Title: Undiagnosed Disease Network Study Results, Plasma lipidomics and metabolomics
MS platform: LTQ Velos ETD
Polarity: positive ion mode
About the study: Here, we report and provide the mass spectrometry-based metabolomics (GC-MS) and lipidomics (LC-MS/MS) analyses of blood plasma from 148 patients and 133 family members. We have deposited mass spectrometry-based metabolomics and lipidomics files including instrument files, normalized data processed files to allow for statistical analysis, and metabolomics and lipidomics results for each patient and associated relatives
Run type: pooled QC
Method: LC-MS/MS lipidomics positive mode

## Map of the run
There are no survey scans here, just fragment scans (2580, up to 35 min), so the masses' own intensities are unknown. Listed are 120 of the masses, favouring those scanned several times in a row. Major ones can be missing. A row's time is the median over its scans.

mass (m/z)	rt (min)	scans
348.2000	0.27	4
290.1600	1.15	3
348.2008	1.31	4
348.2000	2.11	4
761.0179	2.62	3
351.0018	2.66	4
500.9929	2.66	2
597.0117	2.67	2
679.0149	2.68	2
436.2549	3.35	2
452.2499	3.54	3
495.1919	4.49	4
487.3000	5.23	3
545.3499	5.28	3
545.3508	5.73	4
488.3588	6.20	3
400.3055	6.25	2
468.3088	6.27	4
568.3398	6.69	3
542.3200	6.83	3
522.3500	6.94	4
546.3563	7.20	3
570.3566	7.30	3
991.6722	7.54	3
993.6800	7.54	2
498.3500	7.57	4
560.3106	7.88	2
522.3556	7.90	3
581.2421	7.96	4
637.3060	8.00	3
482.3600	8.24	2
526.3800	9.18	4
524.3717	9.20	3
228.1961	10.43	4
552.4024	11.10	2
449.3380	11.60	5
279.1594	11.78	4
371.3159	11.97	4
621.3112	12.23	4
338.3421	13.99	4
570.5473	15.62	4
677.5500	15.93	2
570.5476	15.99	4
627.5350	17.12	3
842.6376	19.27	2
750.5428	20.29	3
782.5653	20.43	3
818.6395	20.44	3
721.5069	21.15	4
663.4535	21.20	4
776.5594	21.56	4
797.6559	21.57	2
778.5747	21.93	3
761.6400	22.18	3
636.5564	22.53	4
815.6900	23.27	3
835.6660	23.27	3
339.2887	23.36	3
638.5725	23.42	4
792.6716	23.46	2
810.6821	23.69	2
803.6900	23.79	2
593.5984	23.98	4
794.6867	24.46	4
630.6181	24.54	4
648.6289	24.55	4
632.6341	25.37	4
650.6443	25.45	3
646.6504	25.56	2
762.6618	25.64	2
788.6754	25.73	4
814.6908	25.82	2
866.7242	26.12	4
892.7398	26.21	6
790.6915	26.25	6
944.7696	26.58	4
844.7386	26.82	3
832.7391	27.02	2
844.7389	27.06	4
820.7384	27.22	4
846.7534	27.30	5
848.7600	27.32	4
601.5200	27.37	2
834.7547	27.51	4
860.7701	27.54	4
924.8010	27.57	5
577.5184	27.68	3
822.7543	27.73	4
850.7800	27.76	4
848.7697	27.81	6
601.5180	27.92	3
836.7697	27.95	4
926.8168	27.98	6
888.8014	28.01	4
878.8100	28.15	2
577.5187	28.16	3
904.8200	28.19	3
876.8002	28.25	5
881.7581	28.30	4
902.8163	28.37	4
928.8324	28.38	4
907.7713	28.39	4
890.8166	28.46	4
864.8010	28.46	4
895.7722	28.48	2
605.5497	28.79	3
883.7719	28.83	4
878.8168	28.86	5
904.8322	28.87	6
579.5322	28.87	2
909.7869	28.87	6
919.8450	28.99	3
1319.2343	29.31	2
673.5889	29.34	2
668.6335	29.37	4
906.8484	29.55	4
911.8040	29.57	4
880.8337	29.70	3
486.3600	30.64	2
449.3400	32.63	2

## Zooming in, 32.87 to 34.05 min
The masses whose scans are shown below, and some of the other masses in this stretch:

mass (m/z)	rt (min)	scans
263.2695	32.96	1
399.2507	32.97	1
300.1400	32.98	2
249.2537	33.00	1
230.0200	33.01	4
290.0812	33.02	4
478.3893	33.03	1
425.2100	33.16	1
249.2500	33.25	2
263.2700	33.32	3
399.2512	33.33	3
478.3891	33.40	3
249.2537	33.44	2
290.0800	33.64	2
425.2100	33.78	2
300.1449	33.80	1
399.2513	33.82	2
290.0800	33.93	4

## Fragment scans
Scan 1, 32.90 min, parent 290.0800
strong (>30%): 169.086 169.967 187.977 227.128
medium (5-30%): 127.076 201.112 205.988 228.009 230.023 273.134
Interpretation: Low-mass fragments fit 127.076 C7H11O2+. No formula scored well. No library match.

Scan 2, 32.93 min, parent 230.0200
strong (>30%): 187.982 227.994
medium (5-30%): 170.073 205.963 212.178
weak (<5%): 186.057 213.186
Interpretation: Reads as inorganic or metal-containing ion. This scan alone may not settle the call.

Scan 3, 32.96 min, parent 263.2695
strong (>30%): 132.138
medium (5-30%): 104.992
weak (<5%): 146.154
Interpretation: Ion formula probably C14H35N2O2+.
Assigned peaks:
m/z 132.138 C7H18NO+

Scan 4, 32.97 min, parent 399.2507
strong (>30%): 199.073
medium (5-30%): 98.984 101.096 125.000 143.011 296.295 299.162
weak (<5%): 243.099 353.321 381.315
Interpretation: Formula C18H39O7P, ion [M+H]+. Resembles Tri(butoxyethyl)phosphate (CCCCOCCOP(=O)(OCCOCCCC)OCCOCCCC) but not peak for peak; possibly an isomer.
Assigned peaks:
m/z 98.984 H4O4P+
m/z 101.096 C6H13O+
m/z 125.000 C2H6O4P+
m/z 143.011 C2H8O5P+
m/z 199.073 C6H16O5P+
m/z 243.099 C8H20O6P+
m/z 299.162 C12H28O6P+

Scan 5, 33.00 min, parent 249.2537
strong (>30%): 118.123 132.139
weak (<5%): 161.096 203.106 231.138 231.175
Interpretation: Low-mass fragments fit 132.139 C7H18NO+, 118.123 C6H16NO+. No formula scored well. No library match.

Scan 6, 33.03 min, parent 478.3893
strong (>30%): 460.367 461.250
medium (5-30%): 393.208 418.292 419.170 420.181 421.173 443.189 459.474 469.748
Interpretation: Ion formula probably C29H52NO4+.

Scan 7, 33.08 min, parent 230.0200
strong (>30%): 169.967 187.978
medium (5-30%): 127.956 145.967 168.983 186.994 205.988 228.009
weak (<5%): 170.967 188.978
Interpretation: Reads as inorganic or metal-containing ion.

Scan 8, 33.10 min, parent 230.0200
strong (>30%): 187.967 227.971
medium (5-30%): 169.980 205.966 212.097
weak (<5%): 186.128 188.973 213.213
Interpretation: Reads as inorganic or metal-containing ion. This scan alone may not settle the call.

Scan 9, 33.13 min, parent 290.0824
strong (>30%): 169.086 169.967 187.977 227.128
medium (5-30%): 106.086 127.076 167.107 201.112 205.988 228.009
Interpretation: Low-mass fragments fit 127.076 C7H11O2+, 106.086 C4H12NO2+. No formula scored well. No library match.

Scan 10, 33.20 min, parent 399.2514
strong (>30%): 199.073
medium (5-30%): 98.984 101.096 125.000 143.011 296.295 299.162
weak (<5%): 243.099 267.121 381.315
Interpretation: Level 3: C18H39O7P | [M+H]+ | Tri(butoxyethyl)phosphate or isomer | CCCCOCCOP(=O)(OCCOCCCC)OCCOCCCC. (Organic acids and derivatives / Organic phosphoric acids and derivatives).
Assigned peaks:
m/z 98.984 H4O4P+
m/z 101.096 C6H13O+
m/z 125.000 C2H6O4P+
m/z 143.011 C2H8O5P+
m/z 199.073 C6H16O5P+
m/z 243.099 C8H20O6P+
m/z 299.162 C12H28O6P+

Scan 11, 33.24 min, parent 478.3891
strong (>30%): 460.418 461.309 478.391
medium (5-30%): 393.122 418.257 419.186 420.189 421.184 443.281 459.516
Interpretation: Ion formula probably C29H52NO4+. This scan alone may not settle the call.

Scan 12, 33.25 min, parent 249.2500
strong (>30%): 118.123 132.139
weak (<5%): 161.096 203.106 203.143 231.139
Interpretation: No formula scored well. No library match.

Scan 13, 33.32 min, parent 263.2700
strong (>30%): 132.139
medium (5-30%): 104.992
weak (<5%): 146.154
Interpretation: Ion formula probably C14H35N2O2+.
Assigned peaks:
m/z 132.139 C7H18NO+

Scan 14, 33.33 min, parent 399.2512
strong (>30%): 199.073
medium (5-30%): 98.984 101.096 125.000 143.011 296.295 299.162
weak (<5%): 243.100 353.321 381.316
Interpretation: Level 3: C18H39O7P | [M+H]+ | Tri(butoxyethyl)phosphate or isomer | CCCCOCCOP(=O)(OCCOCCCC)OCCOCCCC.
Assigned peaks:
m/z 98.984 H4O4P+
m/z 101.096 C6H13O+
m/z 125.000 C2H6O4P+
m/z 143.011 C2H8O5P+
m/z 199.073 C6H16O5P+
m/z 243.100 C8H20O6P+
m/z 299.162 C12H28O6P+

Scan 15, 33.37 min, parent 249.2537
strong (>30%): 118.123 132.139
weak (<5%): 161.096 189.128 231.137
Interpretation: Low-mass fragments fit 132.139 C7H18NO+, 118.123 C6H16NO+. No formula scored well. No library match.

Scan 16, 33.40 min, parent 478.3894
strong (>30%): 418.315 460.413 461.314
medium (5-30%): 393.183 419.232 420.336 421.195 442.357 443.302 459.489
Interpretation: Ion formula probably C29H52NO4+. This scan alone may not settle the call.

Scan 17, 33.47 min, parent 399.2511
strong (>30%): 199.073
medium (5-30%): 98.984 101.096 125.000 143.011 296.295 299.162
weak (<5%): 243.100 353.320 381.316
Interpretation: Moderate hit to Tri(butoxyethyl)phosphate, CCCCOCCOP(=O)(OCCOCCCC)OCCOCCCC; C18H39O7P as [M+H]+. The formula is firmer than the structure.
Assigned peaks:
m/z 98.984 H4O4P+
m/z 101.096 C6H13O+
m/z 125.000 C2H6O4P+
m/z 143.011 C2H8O5P+
m/z 199.073 C6H16O5P+
m/z 243.100 C8H20O6P+
m/z 299.162 C12H28O6P+

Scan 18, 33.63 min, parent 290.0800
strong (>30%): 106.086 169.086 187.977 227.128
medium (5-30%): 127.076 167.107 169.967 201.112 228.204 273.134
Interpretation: Low-mass fragments fit 127.076 C7H11O2+, 106.086 C4H12NO2+. No formula scored well. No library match.

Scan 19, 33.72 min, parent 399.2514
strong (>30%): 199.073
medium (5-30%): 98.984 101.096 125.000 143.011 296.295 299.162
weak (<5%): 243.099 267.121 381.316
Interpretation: Level 3: C18H39O7P | [M+H]+ | Tri(butoxyethyl)phosphate or isomer | O(CCOCCCC)P(=O)(OCCOCCCC)OCCOCCCC. Class: Organic phosphoric acids and derivatives.
Assigned peaks:
m/z 98.984 H4O4P+
m/z 101.096 C6H13O+
m/z 125.000 C2H6O4P+
m/z 143.011 C2H8O5P+
m/z 199.073 C6H16O5P+
m/z 243.099 C8H20O6P+
m/z 299.162 C12H28O6P+

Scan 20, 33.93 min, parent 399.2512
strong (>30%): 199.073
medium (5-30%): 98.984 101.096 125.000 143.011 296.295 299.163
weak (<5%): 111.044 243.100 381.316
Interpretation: Level 3: C18H39O7P | [M+H]+ | Tri(butoxyethyl)phosphate or isomer | P(=O)(OCCOCCCC)(OCCOCCCC)OCCOCCCC.
Assigned peaks:
m/z 98.984 H4O4P+
m/z 101.096 C6H13O+
m/z 125.000 C2H6O4P+
m/z 143.011 C2H8O5P+
m/z 199.073 C6H16O5P+
m/z 243.100 C8H20O6P+
m/z 299.163 C12H28O6P+

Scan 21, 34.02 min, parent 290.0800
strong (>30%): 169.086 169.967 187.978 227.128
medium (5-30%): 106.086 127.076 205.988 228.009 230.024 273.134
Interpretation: Low-mass fragments fit 127.076 C7H11O2+, 106.086 C4H12NO2+. Tentative formulas, best first: C10H16N3O5S+, score 0.11. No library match.

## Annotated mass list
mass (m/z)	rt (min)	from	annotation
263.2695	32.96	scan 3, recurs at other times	tentatively C14H35N2O2+ (perhaps background, or a peak's tail)
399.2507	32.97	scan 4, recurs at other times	tentatively Tri(butoxyethyl)phosphate or an isomer, C18H39O7P [M+H]+, usually a lab contaminant (perhaps background, or a peak's tail)
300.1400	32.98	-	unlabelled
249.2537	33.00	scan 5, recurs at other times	unlabelled (perhaps background, or a peak's tail)
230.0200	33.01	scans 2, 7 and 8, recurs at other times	probably an inorganic or metal-containing ion (perhaps background, or a peak's tail)
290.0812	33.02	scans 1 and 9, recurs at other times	unlabelled (perhaps background, or a peak's tail)
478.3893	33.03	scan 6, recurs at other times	tentatively C29H52NO4+ (perhaps background, or a peak's tail)
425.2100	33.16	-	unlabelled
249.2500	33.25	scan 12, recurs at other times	unlabelled (perhaps background, or a peak's tail)
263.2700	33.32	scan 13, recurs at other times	tentatively C14H35N2O2+ (perhaps background, or a peak's tail)
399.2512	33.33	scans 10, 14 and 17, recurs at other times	tentatively Tri(butoxyethyl)phosphate or an isomer, C18H39O7P [M+H]+, usually a lab contaminant (perhaps background, or a peak's tail)
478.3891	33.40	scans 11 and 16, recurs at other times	tentatively C29H52NO4+ (perhaps background, or a peak's tail)
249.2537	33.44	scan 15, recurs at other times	unlabelled (perhaps background, or a peak's tail)
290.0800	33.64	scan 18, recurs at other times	unlabelled (perhaps background, or a peak's tail)
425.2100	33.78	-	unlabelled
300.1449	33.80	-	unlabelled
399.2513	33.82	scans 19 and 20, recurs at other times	tentatively Tri(butoxyethyl)phosphate or an isomer, C18H39O7P [M+H]+, usually a lab contaminant (perhaps background, or a peak's tail)
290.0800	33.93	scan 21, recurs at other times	unlabelled (perhaps background, or a peak's tail)